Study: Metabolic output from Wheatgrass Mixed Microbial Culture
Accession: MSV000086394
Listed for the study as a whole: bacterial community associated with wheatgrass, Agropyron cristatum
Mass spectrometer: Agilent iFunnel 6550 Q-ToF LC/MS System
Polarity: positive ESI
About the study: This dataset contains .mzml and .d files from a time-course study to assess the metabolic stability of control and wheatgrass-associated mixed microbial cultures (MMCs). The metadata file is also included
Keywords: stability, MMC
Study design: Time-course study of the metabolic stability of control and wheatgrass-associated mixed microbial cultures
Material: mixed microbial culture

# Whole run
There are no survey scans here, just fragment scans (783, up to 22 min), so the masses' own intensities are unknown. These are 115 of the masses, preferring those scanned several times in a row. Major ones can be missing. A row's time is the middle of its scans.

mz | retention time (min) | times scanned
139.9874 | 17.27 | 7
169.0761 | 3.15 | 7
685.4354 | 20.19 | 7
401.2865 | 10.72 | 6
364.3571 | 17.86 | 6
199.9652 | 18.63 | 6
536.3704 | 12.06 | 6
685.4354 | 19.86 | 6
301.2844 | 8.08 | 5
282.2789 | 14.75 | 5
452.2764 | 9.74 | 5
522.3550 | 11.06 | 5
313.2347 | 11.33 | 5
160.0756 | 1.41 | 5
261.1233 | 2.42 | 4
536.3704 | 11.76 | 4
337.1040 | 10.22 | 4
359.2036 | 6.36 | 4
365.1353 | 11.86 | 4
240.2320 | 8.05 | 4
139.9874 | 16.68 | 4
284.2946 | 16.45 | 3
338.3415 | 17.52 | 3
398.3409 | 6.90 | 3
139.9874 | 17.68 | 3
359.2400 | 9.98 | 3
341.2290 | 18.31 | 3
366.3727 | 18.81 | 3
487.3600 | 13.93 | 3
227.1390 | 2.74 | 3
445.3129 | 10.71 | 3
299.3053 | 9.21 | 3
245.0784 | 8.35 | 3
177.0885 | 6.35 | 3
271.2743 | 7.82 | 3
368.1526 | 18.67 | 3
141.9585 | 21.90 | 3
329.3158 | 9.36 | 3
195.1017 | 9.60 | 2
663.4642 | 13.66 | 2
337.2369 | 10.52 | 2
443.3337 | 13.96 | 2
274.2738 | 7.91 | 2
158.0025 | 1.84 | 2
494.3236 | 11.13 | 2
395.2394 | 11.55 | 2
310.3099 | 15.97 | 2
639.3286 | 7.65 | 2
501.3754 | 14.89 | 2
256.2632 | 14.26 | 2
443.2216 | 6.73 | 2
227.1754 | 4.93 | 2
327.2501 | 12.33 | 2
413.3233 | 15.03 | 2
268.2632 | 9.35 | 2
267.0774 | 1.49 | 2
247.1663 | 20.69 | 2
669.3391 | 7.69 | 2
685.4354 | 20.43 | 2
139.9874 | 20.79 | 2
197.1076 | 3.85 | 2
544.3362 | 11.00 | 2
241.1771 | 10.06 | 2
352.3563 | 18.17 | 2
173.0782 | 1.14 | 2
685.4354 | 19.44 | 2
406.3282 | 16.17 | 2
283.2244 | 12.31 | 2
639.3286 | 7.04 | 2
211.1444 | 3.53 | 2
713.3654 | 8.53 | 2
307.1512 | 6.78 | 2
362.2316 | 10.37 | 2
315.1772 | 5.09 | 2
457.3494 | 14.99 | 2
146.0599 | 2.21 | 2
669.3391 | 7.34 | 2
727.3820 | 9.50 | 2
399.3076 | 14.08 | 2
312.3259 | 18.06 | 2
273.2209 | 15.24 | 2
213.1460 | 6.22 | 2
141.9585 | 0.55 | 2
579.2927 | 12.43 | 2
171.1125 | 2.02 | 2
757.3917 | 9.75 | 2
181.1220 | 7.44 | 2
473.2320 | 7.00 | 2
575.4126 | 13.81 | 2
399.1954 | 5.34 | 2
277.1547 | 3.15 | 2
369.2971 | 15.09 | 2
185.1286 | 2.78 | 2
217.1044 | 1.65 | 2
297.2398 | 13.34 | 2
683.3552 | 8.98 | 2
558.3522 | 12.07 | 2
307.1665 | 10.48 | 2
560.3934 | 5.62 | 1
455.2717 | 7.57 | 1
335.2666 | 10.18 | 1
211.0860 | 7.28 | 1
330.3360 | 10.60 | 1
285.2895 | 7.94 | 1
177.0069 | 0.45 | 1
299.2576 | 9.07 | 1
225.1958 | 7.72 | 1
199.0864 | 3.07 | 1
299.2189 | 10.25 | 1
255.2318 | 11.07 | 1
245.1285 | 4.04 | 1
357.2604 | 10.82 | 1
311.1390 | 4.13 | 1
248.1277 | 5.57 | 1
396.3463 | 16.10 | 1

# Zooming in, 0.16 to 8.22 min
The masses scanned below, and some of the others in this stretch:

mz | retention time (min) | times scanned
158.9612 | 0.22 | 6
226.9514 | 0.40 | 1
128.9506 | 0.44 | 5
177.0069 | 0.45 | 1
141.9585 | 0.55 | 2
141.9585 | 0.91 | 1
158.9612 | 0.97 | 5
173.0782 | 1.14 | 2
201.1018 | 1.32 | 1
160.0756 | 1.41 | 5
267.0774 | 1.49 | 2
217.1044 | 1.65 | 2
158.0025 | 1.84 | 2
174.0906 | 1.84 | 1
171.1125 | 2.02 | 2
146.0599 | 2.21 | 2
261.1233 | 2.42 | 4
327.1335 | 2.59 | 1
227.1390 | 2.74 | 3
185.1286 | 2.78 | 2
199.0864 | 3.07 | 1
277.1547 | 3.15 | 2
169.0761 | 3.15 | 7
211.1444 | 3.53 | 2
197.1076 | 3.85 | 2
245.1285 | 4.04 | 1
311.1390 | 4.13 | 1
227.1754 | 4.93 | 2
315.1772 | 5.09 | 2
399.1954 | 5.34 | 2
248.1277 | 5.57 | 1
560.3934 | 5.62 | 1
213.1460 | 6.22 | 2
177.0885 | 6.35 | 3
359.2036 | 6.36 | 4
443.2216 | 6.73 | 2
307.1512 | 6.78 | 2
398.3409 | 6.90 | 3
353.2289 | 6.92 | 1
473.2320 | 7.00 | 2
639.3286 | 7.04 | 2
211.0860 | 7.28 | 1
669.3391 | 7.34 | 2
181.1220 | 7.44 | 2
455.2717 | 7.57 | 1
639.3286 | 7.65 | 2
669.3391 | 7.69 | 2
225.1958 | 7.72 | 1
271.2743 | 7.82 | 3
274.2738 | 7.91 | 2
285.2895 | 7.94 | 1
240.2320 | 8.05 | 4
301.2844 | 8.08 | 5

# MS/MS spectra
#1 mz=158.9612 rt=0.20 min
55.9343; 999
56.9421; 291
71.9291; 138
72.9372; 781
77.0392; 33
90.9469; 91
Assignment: Reads as inorganic or metal-containing ion. Confidence 0.80.

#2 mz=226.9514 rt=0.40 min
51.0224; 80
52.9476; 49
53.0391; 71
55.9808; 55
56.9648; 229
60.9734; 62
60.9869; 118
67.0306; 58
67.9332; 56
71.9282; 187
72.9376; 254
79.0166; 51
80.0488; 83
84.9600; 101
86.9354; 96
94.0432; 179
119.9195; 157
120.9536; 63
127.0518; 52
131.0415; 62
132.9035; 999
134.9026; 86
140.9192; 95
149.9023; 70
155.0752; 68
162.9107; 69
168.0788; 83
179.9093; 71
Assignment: Reads as salt cluster ion. Confidence 0.65.

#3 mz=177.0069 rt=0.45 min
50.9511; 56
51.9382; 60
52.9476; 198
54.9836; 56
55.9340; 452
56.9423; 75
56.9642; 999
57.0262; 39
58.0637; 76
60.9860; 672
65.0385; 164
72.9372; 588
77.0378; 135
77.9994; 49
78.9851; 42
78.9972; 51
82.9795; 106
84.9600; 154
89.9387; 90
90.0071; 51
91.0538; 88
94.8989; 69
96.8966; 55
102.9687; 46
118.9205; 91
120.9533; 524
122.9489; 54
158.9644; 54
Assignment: Reads as inorganic or metal-containing ion. Confidence 0.80.

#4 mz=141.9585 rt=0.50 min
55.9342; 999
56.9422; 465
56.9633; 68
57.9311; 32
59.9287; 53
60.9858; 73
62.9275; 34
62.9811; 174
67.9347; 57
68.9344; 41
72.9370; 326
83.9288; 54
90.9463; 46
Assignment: Reads as inorganic or metal-containing ion. Confidence 0.80.

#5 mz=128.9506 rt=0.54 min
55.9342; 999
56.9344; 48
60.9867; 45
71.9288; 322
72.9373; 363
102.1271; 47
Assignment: Reads as inorganic or metal-containing ion. Confidence 0.80.

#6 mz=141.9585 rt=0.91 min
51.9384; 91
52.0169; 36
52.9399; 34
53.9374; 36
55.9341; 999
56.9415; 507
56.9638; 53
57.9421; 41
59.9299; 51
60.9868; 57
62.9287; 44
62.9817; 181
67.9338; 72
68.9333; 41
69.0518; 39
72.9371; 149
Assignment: Reads as inorganic or metal-containing ion. Confidence 0.80.

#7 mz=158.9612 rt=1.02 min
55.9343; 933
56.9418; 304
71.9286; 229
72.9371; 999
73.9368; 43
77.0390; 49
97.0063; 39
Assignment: Reads as inorganic or metal-containing ion. Confidence 0.80.

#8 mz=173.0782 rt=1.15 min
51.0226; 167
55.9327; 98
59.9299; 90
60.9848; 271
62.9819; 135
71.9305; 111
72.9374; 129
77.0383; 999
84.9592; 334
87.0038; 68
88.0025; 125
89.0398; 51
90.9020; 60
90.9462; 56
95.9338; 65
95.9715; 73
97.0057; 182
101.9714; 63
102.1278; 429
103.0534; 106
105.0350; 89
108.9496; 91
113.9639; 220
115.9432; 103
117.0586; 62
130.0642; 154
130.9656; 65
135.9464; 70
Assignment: No confident match or formula.

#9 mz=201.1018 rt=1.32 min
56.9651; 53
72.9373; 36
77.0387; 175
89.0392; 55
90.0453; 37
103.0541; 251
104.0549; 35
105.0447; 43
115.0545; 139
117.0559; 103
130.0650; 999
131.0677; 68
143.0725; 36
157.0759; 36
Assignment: C12H13N2O+; most likely C12H12N2O as [M+H]+. No structure assigned. Confidence 0.84.
Peak assignments: 77.0387 C6H5+ (loss of C6H8N2O); 89.0392 C7H5+ (loss of C5H8N2O); 103.0541 C8H7+ (loss of C4H6N2O); 105.0447 C6H5N2+ (loss of C6H8O); 115.0545 C9H7+ (loss of C3H6N2O); 130.0650 C9H8N+ (loss of C3H5NO)

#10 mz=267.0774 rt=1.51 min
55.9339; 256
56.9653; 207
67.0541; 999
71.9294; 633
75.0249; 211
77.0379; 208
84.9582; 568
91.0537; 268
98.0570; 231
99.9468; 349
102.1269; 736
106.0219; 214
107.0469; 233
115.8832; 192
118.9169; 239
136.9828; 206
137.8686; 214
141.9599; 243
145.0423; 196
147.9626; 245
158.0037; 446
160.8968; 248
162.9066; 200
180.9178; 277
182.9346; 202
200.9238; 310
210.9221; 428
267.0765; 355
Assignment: Small ions: 91.0537 C7H7+, 67.0541 C5H7+. Commonly read as 91.0537 (benzyl or tropylium), though other structures fit.

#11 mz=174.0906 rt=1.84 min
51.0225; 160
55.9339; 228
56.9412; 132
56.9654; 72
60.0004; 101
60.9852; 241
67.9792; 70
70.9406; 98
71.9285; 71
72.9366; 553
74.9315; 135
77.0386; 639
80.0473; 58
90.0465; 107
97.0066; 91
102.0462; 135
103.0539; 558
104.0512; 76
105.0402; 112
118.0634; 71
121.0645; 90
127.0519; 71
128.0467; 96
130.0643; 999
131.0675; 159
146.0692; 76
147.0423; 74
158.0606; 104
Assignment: Small ions: 121.0645 C8H9O+, 103.0539 C8H7+, 77.0386 C6H5+, 51.0225 C4H3+.

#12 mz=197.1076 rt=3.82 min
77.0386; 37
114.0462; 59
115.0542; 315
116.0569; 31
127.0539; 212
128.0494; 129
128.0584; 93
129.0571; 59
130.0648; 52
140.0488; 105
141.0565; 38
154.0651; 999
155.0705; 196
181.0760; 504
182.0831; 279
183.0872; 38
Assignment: C13H13N2+; most likely C13H12N2 as [M+H]+. No structure assigned. Confidence 0.98.
Peak assignments: 115.0542 C9H7+ (loss of C4H6N2); 127.0539 C10H7+ (loss of C3H6N2); 128.0494 C9H6N+ (loss of C4H7N); 130.0648 C9H8N+ (loss of C4H5N); 140.0488 C10H6N+ (loss of C3H7N); 154.0651 C11H8N+ (loss of C2H5N); 181.0760 C12H9N2+ (loss of CH4); 182.0831 C12H10N2+•
Possible structures for C13H12N2 [M+H]+ (probability): Ethylbeta-carboline, CCc1nccc2c1[nH]c1ccccc12, p=0.44; none of these, p=0.56

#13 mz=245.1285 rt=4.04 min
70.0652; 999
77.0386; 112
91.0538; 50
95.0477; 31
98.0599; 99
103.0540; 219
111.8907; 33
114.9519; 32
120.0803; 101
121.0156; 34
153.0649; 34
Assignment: Formula C14H16N2O2, ion [M+H]+. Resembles cyclo(L-Phe-D-Pro) (C1(=O)NC(Cc2ccccc2)C(=O)N2CCCC12) but not peak for peak; possibly an isomer. Belongs to Organic acids and derivatives > Carboxylic acids and derivatives.
Peak assignments: 70.0652 C4H8N+ (loss of C10H9NO2); 77.0386 C6H5+ (loss of C8H12N2O2); 91.0538 C7H7+ (loss of C7H10N2O2); 98.0599 C5H8NO+ (loss of C9H9NO); 103.0540 C8H7+ (loss of C6H10N2O2); 120.0803 C8H10N+ (loss of C6H7NO2); 153.0649 C7H9N2O2+ (loss of C7H8)

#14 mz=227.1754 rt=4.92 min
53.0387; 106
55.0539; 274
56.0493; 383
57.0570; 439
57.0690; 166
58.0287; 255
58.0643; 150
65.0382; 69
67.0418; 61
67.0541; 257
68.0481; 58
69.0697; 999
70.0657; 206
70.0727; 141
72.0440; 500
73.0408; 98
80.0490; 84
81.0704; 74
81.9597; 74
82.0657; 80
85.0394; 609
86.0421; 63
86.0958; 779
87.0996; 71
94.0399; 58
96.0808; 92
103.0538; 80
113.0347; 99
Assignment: C12H23N2O2+; most likely C12H22N2O2 as [M+H]+. No structure assigned. Confidence 0.97. Class: Carboxylic acids and derivatives.
Peak assignments: 53.0387 C4H5+ (loss of C8H18N2O2); 55.0539 C4H7+ (loss of C8H16N2O2); 56.0493 C3H6N+ (loss of C9H17NO2); 57.0690 C4H9+ (loss of C8H14N2O2); 58.0287 C2H4NO+ (loss of C10H19NO); 58.0643 C3H8N+ (loss of C9H15NO2); 65.0382 C5H5+ (loss of C7H18N2O2); 67.0541 C5H7+ (loss of C7H16N2O2); 69.0697 C5H9+ (loss of C7H14N2O2); 70.0657 C4H8N+ (loss of C8H15NO2); 72.0440 C3H6NO+ (loss of C9H17NO); 80.0490 C5H6N+ (loss of C7H17NO2); 81.0704 C6H9+ (loss of C6H14N2O2); 82.0657 C5H8N+ (loss of C7H15NO2); 85.0394 C3H5N2O+ (loss of C9H18O); 86.0958 C5H12N+ (loss of C7H11NO2); 96.0808 C6H10N+ (loss of C6H13NO2); 103.0538 C8H7+; 113.0347 C4H5N2O2+ (loss of C8H18)

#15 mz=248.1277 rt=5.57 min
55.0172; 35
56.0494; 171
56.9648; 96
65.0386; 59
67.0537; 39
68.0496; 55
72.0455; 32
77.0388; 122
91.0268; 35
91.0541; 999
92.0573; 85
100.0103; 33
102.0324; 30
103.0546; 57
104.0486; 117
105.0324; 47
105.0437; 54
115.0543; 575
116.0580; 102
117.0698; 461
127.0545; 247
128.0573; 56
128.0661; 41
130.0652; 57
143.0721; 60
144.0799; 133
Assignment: C14H18NO3+; most likely C14H17NO3 as [M+H]+. No structure assigned. Confidence 0.93.
Peak assignments: 56.0494 C3H6N+ (loss of C11H12O3); 65.0386 C5H5+ (loss of C9H13NO3); 68.0496 C4H6N+ (loss of C10H12O3); 77.0388 C6H5+ (loss of C8H13NO3); 91.0541 C7H7+ (loss of C7H11NO3); 103.0546 C8H7+ (loss of C6H11NO3); 104.0486 C7H6N+ (loss of C7H12O3); 105.0324 C7H5O+ (loss of C7H13NO2); 115.0543 C9H7+ (loss of C5H11NO3); 117.0698 C9H9+ (loss of C5H9NO3); 127.0545 C10H7+ (loss of C4H11NO3); 130.0652 C9H8N+ (loss of C5H10O3); 144.0799 C10H10N+ (loss of C4H8O3)

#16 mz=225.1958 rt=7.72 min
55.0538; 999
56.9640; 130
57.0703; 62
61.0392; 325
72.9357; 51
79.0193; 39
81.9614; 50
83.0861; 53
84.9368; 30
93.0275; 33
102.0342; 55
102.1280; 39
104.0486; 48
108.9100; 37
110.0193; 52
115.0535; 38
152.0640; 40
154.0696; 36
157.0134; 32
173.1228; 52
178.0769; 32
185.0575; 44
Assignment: C13H25N2O+; most likely C13H24N2O as [M+H]+. No structure assigned. Confidence 0.97.
Peak assignments: 55.0538 C4H7+ (loss of C9H18N2O); 57.0703 C4H9+ (loss of C9H16N2O); 83.0861 C6H11+ (loss of C7H14N2O); 104.0486 C7H6N+
Possible structures for C13H24N2O [M+H]+ (probability): Dicyclohexylurea, O=C(NC1CCCCC1)NC1CCCCC1, p=0.35; none of these, p=0.65

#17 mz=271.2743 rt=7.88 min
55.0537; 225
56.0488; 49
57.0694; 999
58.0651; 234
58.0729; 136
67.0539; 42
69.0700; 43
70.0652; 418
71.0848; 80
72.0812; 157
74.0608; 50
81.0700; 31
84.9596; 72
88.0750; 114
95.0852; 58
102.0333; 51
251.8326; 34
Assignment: C16H35N2O+; most likely C16H34N2O as [M+H]+. No structure assigned. Confidence 0.82.
Peak assignments: 55.0537 C4H7+; 56.0488 C3H6N+; 57.0694 C4H9+; 58.0651 C3H8N+; 67.0539 C5H7+; 69.0700 C5H9+; 70.0652 C4H8N+; 71.0848 C5H11+; 72.0812 C4H10N+ (loss of C12H25NO); 74.0608 C3H8NO+ (loss of C13H27N); 88.0750 C4H10NO+ (loss of C12H25N); 95.0852 C7H11+

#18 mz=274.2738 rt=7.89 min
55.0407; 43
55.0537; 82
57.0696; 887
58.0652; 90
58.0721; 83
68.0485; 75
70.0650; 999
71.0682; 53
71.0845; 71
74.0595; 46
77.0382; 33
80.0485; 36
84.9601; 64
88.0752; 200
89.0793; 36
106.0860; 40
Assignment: Ion formula C16H36NO2+; adduct and structure open. Confidence 0.99.
Peak assignments: 55.0537 C4H7+; 57.0696 C4H9+; 58.0652 C3H8N+; 68.0485 C4H6N+; 70.0650 C4H8N+; 71.0845 C5H11+; 74.0595 C3H8NO+; 88.0752 C4H10NO+ (loss of C12H26O); 106.0860 C4H12NO2+ (loss of C12H24)
Possible structures (probability): Lauryldiethanolamine, CCCCCCCCCCCCN(CCO)CCO as [M+H]+, p=0.32; 2-[2-ethyldecyl(2-hydroxyethyl)amino]ethanol, CCCCCCCCC(CC)CN(CCO)CCO as [M+H]+, p=0.05; Palmitic acid, CCCCCCCCCCCCCCCC(=O)O as [M+NH4]+, p=0.04; none of these, p=0.59

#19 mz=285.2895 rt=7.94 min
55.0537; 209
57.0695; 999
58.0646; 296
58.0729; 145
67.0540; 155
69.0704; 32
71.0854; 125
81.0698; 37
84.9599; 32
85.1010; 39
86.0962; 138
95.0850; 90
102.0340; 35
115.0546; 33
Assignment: C17H37N2O+; most likely C17H36N2O as [M+H]+. No structure assigned. Confidence 0.95. Class: Fatty Acyls.
Peak assignments: 55.0537 C4H7+; 57.0695 C4H9+; 58.0646 C3H8N+; 67.0540 C5H7+; 71.0854 C5H11+; 86.0962 C5H12N+ (loss of C12H25NO); 95.0850 C7H11+
Possible structures for C17H36N2O [M+H]+ (probability): N-[3-(Dimethylamino)propyl]dodecanamide, CCCCCCCCCCCC(=O)NCCCN(C)C, p=0.20; none of these, p=0.80

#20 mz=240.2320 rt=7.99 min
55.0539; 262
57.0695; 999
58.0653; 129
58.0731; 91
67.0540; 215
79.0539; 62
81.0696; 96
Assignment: Ion formula C15H30NO+; adduct and structure open. Confidence 1.00.
Peak assignments: 55.0539 C4H7+ (loss of C11H23NO); 57.0695 C4H9+ (loss of C11H21NO); 58.0653 C3H8N+ (loss of C12H22O); 67.0540 C5H7+ (loss of C10H23NO); 79.0539 C6H7+; 81.0696 C6H9+ (loss of C9H21NO)

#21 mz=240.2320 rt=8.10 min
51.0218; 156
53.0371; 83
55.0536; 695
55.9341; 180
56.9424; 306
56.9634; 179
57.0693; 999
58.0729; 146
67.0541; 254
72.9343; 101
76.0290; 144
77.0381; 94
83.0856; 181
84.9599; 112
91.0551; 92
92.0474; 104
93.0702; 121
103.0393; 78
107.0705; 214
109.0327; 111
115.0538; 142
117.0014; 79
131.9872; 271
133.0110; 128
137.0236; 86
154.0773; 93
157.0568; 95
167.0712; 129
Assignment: Ion formula C15H30NO+; adduct and structure open.

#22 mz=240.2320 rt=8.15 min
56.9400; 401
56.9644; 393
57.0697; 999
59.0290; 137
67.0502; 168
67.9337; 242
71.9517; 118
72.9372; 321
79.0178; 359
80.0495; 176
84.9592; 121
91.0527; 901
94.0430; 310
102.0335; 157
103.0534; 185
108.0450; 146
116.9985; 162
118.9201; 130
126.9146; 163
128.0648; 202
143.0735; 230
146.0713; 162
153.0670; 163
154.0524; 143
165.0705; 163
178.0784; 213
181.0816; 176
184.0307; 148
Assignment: Ion formula probably C15H30NO+. Much of the strong signal is not assigned to this ion.

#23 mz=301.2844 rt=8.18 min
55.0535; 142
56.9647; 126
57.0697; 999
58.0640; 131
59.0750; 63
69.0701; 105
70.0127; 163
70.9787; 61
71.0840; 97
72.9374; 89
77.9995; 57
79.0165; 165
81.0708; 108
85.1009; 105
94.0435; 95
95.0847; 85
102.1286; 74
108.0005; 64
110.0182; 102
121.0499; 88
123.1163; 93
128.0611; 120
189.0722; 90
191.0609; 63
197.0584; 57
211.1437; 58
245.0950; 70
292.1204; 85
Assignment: Ion formula probably C17H37N2O2+. Confidence 0.57.
Peak assignments: 55.0535 C4H7+; 57.0697 C4H9+; 69.0701 C5H9+; 85.1009 C6H13+; 95.0847 C7H11+; 123.1163 C9H15+

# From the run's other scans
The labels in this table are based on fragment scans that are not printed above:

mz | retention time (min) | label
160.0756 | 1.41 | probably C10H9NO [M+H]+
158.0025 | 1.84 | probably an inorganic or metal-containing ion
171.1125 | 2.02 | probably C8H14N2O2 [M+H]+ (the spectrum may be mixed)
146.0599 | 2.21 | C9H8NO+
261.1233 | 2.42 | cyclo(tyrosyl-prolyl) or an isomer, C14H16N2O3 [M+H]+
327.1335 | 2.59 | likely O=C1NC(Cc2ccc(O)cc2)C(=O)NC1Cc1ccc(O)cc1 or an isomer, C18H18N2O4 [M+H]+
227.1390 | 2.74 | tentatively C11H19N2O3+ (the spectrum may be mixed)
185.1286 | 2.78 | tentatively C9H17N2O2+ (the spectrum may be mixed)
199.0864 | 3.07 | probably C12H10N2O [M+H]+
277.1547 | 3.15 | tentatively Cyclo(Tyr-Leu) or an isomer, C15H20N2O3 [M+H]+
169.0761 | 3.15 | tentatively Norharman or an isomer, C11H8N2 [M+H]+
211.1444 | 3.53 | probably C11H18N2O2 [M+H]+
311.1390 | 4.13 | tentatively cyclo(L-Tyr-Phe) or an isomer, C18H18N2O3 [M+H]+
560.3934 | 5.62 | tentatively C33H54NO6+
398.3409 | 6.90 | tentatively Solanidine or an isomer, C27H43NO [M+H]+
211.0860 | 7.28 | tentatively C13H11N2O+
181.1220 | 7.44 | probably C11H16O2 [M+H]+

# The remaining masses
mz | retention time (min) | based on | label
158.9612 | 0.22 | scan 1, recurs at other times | probably an inorganic or metal-containing ion (perhaps background, or a peak's tail)
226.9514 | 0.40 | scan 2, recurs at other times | probably a salt cluster ion (perhaps background, or a peak's tail)
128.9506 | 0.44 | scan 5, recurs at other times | probably an inorganic or metal-containing ion (perhaps background, or a peak's tail)
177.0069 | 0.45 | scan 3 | probably an inorganic or metal-containing ion
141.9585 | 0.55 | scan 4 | probably an inorganic or metal-containing ion
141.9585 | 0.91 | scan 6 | probably an inorganic or metal-containing ion
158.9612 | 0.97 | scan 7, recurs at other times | probably an inorganic or metal-containing ion (perhaps background, or a peak's tail)
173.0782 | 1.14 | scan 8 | unknown
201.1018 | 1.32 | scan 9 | probably C12H12N2O [M+H]+
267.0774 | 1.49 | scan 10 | unknown
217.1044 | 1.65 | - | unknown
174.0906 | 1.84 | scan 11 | unknown
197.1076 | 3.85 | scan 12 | probably C13H12N2 [M+H]+
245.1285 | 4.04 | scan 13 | tentatively cyclo(L-Phe-D-Pro) or an isomer, C14H16N2O2 [M+H]+
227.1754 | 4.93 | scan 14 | probably C12H22N2O2 [M+H]+
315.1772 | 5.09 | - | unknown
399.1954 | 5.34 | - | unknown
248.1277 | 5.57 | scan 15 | probably C14H17NO3 [M+H]+
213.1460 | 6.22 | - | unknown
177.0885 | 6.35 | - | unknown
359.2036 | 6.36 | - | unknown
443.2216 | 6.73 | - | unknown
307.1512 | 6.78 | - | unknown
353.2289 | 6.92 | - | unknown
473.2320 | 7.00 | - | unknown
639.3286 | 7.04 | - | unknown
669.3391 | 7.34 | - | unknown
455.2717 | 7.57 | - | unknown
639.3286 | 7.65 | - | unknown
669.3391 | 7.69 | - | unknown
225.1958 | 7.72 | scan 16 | probably C13H24N2O [M+H]+
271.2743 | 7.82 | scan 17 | probably C16H34N2O [M+H]+
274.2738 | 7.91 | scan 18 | C16H36NO2+
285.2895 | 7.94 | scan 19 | probably C17H36N2O [M+H]+
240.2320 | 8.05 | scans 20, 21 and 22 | C15H30NO+
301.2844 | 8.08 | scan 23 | tentatively C17H37N2O2+